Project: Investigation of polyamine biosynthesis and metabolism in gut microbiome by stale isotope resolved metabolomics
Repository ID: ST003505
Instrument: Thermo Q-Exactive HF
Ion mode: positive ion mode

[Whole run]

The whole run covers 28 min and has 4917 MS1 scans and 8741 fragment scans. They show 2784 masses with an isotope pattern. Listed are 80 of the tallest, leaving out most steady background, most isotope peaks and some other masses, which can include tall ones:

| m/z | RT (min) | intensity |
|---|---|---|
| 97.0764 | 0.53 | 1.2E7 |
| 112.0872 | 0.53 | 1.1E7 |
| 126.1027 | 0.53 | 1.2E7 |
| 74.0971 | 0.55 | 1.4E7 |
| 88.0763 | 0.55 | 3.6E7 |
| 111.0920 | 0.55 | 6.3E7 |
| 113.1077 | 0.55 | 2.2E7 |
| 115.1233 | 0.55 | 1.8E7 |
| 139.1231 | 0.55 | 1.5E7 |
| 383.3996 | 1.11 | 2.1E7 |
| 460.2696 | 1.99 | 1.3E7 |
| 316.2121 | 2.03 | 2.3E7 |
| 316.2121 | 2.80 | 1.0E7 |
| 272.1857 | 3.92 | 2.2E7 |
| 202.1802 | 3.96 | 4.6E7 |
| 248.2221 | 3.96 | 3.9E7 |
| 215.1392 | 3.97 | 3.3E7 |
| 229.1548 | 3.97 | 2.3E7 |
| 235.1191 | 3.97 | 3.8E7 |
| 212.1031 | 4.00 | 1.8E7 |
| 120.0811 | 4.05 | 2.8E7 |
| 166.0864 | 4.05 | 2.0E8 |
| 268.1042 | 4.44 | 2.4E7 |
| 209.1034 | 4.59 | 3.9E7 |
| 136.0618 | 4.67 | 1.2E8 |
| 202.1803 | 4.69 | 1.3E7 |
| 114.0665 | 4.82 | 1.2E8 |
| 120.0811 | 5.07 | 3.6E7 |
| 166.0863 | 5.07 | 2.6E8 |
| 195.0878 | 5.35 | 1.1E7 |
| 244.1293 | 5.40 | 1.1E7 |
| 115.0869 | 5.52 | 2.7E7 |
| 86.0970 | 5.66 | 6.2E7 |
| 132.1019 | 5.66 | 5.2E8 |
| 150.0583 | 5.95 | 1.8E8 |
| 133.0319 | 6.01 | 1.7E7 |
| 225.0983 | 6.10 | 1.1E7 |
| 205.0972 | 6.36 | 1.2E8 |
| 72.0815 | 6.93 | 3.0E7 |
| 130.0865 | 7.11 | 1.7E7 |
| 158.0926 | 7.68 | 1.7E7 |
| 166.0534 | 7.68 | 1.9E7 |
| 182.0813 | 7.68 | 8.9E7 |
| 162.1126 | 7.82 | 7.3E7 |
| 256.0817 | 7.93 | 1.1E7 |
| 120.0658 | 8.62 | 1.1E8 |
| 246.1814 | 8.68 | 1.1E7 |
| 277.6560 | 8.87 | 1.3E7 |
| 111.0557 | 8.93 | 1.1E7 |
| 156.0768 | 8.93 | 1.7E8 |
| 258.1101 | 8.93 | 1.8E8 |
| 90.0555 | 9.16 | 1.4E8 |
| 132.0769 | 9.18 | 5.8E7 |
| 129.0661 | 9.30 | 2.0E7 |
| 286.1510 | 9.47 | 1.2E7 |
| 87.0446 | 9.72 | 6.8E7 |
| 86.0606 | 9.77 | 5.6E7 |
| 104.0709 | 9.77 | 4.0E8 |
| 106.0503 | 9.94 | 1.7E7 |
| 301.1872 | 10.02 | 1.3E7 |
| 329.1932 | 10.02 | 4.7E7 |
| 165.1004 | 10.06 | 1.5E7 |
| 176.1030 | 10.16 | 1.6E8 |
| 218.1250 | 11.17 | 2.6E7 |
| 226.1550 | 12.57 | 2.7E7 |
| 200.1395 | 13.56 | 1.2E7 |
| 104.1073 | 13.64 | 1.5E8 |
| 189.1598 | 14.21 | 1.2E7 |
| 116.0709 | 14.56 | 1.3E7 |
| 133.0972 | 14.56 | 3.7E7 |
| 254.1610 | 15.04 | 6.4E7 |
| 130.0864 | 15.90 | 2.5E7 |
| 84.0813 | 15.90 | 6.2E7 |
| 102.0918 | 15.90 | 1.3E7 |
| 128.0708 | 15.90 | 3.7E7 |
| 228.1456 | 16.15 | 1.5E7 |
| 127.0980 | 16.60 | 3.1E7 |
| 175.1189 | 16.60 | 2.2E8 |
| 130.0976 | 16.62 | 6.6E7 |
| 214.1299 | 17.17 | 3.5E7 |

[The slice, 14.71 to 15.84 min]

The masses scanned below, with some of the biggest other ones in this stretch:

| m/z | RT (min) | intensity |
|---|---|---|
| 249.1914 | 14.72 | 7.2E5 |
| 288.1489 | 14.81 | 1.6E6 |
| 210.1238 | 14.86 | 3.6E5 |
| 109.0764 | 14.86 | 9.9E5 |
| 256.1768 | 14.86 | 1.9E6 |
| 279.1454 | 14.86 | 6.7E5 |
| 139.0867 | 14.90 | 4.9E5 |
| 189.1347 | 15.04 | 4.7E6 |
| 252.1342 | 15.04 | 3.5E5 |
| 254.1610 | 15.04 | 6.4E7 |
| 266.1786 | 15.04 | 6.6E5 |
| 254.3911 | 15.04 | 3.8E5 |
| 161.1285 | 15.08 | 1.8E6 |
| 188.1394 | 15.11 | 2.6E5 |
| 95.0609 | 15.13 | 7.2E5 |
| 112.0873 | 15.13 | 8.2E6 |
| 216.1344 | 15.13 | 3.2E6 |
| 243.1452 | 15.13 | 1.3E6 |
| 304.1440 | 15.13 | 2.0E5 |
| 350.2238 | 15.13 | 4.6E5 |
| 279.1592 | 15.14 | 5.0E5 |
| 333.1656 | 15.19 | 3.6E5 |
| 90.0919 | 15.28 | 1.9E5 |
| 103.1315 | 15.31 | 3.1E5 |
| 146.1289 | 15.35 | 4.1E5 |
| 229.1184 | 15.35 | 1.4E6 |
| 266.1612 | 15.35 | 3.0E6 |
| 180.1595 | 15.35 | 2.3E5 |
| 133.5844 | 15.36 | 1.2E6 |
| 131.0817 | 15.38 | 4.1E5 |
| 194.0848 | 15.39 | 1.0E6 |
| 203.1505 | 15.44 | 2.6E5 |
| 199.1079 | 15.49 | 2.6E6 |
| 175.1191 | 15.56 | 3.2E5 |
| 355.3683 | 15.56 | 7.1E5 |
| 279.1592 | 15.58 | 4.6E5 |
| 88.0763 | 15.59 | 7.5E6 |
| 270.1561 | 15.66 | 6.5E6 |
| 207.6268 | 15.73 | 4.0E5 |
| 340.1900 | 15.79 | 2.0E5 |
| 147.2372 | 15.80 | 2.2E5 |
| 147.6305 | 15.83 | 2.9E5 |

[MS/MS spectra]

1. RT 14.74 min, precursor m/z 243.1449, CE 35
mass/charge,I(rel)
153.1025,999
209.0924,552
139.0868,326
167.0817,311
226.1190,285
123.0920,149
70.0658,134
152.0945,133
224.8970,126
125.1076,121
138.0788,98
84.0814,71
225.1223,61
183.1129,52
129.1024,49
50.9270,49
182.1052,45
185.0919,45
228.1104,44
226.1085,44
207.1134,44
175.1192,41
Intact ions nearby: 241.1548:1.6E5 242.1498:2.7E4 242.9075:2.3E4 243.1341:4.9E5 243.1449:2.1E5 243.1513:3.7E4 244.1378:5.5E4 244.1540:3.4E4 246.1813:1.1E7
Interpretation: Ion formula probably C10H19N4O3+. The spectrum may be mixed.
Fragment ions:
- 70.0658 C4H8N+
- 84.0814 C5H10N+
- 123.0920 C7H11N2+
- 125.1076 C7H13N2+
- 129.1024 C6H13N2O+
- 139.0868 C7H11N2O+
- 152.0945 C8H12N2O+•
- 153.1025 C8H13N2O+ (loss of C2H6N2O2)
- 167.0817 C8H11N2O2+ (loss of C2H8N2O)
- 175.1192 C6H15N4O2+ (loss of C4H4O)
- 183.1129 C9H15N2O2+ (loss of CH4N2O)
- 185.0919 C8H13N2O3+ (loss of C2H6N2)
- 226.1190 C10H16N3O3+ (loss of NH3)

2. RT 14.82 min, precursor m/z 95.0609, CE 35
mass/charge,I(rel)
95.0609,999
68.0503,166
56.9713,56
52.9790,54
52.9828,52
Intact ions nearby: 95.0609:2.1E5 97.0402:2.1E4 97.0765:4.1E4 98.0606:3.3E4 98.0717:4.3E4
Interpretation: Ion formula probably C5H7N2+.
Fragment ions:
- 68.0503 C4H6N+ (loss of HCN)
- 95.0609 C5H7N2+ precursor

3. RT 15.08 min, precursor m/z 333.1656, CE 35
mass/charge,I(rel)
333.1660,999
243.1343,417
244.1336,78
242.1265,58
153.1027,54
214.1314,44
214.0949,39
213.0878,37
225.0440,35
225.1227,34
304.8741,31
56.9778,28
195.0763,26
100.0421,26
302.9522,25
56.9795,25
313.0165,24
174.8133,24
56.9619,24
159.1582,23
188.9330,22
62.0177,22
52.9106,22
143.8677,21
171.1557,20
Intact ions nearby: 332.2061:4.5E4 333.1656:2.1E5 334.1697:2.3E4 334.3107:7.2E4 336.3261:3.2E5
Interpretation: Mass differences fit C6H12O6 to 153.1027. Fragments with one fitting formula: 153.1027 C8H13N2O+. Candidate ion formulas, none certain: C14H25N2O7+ 0.21. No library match.

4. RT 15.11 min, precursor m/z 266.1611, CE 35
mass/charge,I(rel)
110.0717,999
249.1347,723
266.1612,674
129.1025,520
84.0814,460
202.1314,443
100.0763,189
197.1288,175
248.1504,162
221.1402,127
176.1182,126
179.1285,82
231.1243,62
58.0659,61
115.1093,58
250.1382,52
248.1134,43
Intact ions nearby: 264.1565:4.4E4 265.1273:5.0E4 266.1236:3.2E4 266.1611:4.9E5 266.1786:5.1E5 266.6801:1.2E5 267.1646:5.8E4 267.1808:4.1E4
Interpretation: Composition C12H20N5O2+; not identified further. This scan alone may not settle the call. The spectrum may be mixed.
Fragment ions:
- 58.0659 C3H8N+
- 84.0814 C5H10N+
- 100.0763 C5H10NO+
- 110.0717 C5H8N3+
- 129.1025 C6H13N2O+
- 176.1182 C10H14N3+ (loss of C2H6N2O2)
- 197.1288 C10H17N2O2+ (loss of C2H3N3)
- 202.1314 C7H16N5O2+ (loss of C5H4)
- 231.1243 C12H15N4O+ (loss of H2O + NH3)
- 249.1347 C12H17N4O2+ (loss of NH3)
- 266.1612 C12H20N5O2+ precursor
Candidates for C12H19N5O2 [M+H]+, with the chance of each:
- NCCCCC1NC(=O)C(Cc2cnc[nH]2)NC1=O (in silico) 0.12
- something else 0.88

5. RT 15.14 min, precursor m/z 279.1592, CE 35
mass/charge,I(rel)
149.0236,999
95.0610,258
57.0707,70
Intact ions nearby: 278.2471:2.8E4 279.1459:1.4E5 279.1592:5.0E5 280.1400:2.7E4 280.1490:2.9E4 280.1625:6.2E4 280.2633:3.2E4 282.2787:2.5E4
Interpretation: [M+H]+ of C16H22O4; a weak lead is Dibutyl phthalate, CCCCOC(=O)c1ccccc1C(=O)OCCCC or something close to it. Class: Benzene and substituted derivatives.
Fragment ions:
- 57.0707 C4H9+
- 149.0236 C8H5O3+
Candidates for C16H22O4 [M+H]+, with the chance of each:
- Dibutyl phthalate, CCCCOC(=O)c1ccccc1C(=O)OCCCC 0.39
- Diisobutyl phthalate, CC(C)COC(=O)c1ccccc1C(=O)OCC(C)C 0.10
- Octyl hydrogen phthalate, CCCCCCCCOC(=O)c1ccccc1C(=O)O 0.04
- MEHP, CCCCC(CC)COC(=O)c1ccccc1C(=O)O 0.04
- something else 0.43

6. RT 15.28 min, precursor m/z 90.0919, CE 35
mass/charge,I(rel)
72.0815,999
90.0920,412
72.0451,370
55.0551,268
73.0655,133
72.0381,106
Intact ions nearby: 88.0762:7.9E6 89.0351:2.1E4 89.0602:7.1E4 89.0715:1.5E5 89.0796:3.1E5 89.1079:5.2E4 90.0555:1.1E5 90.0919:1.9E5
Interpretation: Likely formula C4H11NO ([M+H]+, ion C4H12NO+).
Fragment ions:
- 55.0551 C4H7+ (loss of H2O + NH3)
- 72.0815 C4H10N+ (loss of H2O)
- 73.0655 C4H9O+ (loss of NH3)
- 90.0920 C4H12NO+ precursor
Candidates for C4H11NO [M+H]+, with the chance of each:
- 4-Amino-1-butanol, NCCCCO 0.13
- butan-2-yl(oxido)azanium, CCC(C)[NH2+][O-] 0.06
- 1-aminobutan-2-ol, CCC(O)CN 0.06
- Dimethylethanolamine, CN(C)CCO 0.04
- 2-aminobutan-1-ol, CCC(N)CO 0.03
- something else 0.68

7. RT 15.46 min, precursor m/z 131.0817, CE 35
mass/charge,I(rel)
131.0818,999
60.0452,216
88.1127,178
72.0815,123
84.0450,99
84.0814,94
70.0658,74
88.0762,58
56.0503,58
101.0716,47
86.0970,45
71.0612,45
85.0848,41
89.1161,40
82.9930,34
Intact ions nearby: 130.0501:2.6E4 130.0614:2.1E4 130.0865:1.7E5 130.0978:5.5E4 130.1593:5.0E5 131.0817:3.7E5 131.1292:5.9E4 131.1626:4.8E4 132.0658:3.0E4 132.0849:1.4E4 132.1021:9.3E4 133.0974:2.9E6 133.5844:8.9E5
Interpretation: Likely formula C5H10N2O2 ([M+H]+, ion C5H11N2O2+).
Fragment ions:
- 56.0503 C3H6N+ (loss of C2H5NO2)
- 60.0452 C2H6NO+ (loss of C3H5NO)
- 70.0658 C4H8N+ (loss of CH3NO2)
- 71.0612 C3H7N2+ (loss of C2H4O2)
- 72.0815 C4H10N+ (loss of CHNO2)
- 84.0450 C4H6NO+ (loss of CH5NO)
- 88.0762 C4H10NO+ (loss of HNCO)
- 101.0716 C4H9N2O+ (loss of CH2O)
- 131.0818 C5H11N2O2+ precursor

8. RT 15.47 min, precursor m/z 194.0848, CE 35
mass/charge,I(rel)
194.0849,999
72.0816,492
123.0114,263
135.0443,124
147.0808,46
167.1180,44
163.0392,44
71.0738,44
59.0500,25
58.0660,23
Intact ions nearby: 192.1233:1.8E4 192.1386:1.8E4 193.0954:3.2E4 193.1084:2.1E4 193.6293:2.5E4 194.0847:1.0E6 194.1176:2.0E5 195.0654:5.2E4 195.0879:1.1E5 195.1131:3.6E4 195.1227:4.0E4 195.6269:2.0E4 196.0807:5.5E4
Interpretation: Ion formula probably C7H16NO3S+.
Fragment ions:
- 58.0660 C3H8N+
- 59.0500 C3H7O+
- 72.0816 C4H10N+
- 123.0114 C3H7O3S+ (loss of C4H9N)
- 194.0849 C7H16NO3S+ precursor
Candidates, with the chance of each:
- 3-[2-hydroxypropyl(methyl)amino]propane-1-sulfonic acid, CC(O)CN(C)CCCS(=O)(=O)O as [M+H-H2O]+ 0.15
- C=C[N+](C)(C)CCCS(=O)(=O)O as [M]+ (in silico) 0.12
- C[N+](C)(CCO)CCCS(=O)(=O)[O-] as [M+H-H2O]+ 0.05
- something else 0.68

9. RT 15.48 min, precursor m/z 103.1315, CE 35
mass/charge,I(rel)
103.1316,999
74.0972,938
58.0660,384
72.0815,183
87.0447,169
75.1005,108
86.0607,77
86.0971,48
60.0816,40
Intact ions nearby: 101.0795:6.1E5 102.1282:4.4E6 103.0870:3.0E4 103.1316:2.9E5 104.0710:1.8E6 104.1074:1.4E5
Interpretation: Tentatively Triethylamine, CCN(CC)CC (C6H15N, [M+H]+). The selected precursor is its M+1 isotope peak.

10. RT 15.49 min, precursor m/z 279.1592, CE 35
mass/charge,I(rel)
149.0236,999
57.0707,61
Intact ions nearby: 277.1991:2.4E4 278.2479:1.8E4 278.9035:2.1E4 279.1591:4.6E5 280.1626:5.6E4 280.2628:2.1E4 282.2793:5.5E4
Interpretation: Likely formula C16H22O4 ([M+H]+, ion C16H23O4+).
Fragment ions:
- 57.0707 C4H9+
- 149.0236 C8H5O3+

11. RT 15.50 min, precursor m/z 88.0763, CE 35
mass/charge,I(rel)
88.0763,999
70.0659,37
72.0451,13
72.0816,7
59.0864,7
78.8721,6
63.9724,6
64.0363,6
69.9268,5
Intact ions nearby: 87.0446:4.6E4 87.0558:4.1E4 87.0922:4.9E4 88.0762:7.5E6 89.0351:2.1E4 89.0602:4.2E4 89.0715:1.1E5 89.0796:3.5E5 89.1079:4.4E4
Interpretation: Likely formula C4H9NO ([M+H]+, ion C4H10NO+).
Fragment ions:
- 70.0659 C4H8N+ (loss of H2O)
- 72.0451 C3H6NO+ (loss of CH4)
- 88.0763 C4H10NO+ precursor

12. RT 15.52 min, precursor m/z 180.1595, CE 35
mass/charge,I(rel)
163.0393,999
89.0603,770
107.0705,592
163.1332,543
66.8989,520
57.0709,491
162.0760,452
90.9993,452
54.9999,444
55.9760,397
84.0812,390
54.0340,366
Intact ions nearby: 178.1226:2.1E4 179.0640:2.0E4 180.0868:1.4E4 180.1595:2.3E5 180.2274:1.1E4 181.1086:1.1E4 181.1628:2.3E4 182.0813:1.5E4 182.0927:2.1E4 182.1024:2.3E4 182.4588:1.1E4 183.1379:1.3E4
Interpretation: Ion formula probably C8H22NO3+.

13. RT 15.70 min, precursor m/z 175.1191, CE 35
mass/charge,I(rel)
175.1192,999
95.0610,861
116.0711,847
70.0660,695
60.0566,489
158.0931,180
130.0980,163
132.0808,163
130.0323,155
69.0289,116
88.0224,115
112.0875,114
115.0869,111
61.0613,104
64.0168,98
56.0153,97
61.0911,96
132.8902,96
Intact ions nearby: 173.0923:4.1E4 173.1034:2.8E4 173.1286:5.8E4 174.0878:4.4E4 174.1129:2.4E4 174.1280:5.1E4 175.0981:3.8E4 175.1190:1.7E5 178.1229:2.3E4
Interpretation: Tentatively Arginine, NC(N)=NCCCC(N)C(=O)O (C6H14N4O2, [M+H]+). Class: Carboxylic acids and derivatives.
Fragment ions:
- 70.0660 C4H8N+
- 95.0610 C5H7N2+
- 112.0875 C5H10N3+ (loss of CH5NO2)
- 115.0869 C5H11N2O+ (loss of CH4N2O)
- 116.0711 C5H10NO2+ (loss of CH5N3)
- 130.0980 C5H12N3O+ (loss of CH3NO)
- 158.0931 C6H12N3O2+ (loss of NH3)
- 175.1192 C6H15N4O2+ precursor
Candidates for C6H14N4O2 [M+H]+, with the chance of each:
- Arginine, NC(N)=NCCCC(N)C(=O)O 0.66
- something else 0.34

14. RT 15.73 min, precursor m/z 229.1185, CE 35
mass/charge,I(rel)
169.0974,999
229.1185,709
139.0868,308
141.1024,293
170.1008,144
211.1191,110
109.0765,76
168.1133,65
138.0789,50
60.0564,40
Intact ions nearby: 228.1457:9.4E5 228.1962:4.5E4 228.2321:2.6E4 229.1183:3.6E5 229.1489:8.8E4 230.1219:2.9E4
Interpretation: Ion formula probably C10H17N2O4+.
Fragment ions:
- 109.0765 C6H9N2+
- 139.0868 C7H11N2O+ (loss of C3H6O3)
- 141.1024 C7H13N2O+ (loss of C3H4O3)
- 169.0974 C8H13N2O2+ (loss of C2H4O2)
- 229.1185 C10H17N2O4+ precursor

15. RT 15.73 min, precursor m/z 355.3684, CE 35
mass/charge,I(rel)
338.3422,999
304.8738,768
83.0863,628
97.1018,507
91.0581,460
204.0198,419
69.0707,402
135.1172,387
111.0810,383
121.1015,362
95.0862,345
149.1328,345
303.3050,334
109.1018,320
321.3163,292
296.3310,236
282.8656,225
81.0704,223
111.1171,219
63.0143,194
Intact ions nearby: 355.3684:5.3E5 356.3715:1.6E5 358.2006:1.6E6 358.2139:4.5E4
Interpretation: Likely formula C22H43NO ([M+NH4]+, ion C22H47N2O+).
Fragment ions:
- 69.0707 C5H9+
- 81.0704 C6H9+
- 83.0863 C6H11+
- 95.0862 C7H11+
- 97.1018 C7H13+
- 109.1018 C8H13+
- 111.0810 C7H11O+
- 111.1171 C8H15+
- 121.1015 C9H13+
- 135.1172 C10H15+
- 149.1328 C11H17+
- 338.3422 C22H44NO+ (loss of NH3)

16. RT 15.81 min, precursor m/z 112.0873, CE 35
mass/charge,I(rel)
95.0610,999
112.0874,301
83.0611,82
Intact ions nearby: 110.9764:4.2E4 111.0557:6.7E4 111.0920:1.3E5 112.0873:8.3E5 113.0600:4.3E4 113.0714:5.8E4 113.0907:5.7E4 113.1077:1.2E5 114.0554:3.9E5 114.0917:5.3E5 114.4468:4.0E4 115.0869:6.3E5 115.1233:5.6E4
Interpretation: Likely formula C5H9N3 ([M+H]+, ion C5H10N3+).
Fragment ions:
- 83.0611 C4H7N2+ (loss of CH3N)
- 95.0610 C5H7N2+ (loss of NH3)
- 112.0874 C5H10N3+ precursor
Candidates for C5H9N3 [M+H]+, with the chance of each:
- Histamine, NCCc1c[nH]cn1 0.43
- something else 0.57

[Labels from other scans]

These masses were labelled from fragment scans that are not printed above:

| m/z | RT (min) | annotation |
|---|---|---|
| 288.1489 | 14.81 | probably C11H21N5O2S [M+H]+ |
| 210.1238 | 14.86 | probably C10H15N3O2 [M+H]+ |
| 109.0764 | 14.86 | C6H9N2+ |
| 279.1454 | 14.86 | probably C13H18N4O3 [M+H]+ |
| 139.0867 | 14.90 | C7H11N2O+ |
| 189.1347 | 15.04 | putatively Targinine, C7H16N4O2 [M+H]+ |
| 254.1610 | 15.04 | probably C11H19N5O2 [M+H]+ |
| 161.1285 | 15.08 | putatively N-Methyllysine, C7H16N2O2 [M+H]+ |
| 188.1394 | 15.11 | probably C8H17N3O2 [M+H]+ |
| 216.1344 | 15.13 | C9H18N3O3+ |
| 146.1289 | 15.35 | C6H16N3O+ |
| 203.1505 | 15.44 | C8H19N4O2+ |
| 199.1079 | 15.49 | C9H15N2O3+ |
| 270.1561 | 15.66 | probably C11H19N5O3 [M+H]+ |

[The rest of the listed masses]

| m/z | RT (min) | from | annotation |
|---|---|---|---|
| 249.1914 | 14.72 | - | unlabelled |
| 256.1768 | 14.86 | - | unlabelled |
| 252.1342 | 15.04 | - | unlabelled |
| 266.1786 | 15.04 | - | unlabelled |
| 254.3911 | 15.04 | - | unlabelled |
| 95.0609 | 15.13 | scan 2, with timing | probably [M+H-NH3]+ of the molecule that gives 112.0873 (C5H9N3) |
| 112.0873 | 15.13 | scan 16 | probably C5H9N3 [M+H]+ |
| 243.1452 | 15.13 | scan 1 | tentatively C10H19N4O3+ (the spectrum may be mixed) |
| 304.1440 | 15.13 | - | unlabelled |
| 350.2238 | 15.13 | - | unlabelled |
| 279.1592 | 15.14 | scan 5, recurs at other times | tentatively Dibutyl phthalate or an isomer, C16H22O4 [M+H]+, usually a lab contaminant (perhaps background, or a peak's tail) |
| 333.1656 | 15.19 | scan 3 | unlabelled |
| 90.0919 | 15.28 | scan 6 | probably C4H11NO [M+H]+ |
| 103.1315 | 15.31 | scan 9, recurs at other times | perhaps an isotope peak of C6H16N+ (perhaps background, or a peak's tail) |
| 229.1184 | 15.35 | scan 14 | tentatively C10H17N2O4+ |
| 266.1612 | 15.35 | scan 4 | probably C12H20N5O2+ (the spectrum may be mixed) |
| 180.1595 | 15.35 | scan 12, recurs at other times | tentatively C8H22NO3+ (perhaps background, or a peak's tail) |
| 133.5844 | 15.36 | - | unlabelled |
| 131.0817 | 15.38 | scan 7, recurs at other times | probably C5H10N2O2 [M+H]+ (perhaps background, or a peak's tail) |
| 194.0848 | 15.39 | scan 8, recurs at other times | tentatively C7H16NO3S+ (perhaps background, or a peak's tail) |
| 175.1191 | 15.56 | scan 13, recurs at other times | tentatively Arginine, C6H14N4O2 [M+H]+ (perhaps background, or a peak's tail) |
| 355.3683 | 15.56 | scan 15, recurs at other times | probably C22H43NO [M+NH4]+ (perhaps background, or a peak's tail) |
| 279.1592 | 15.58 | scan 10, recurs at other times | probably C16H22O4 [M+H]+ (perhaps background, or a peak's tail) |
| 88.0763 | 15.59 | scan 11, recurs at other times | probably C4H9NO [M+H]+ (perhaps background, or a peak's tail) |
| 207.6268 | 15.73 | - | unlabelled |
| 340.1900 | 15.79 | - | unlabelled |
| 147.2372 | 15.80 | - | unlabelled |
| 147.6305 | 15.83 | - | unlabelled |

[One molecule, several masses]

- At 15.13 min, 2 masses probably come from one molecule, C5H9N3: 112.0873 [M+H]+ and 95.0609 [M+H-NH3]+.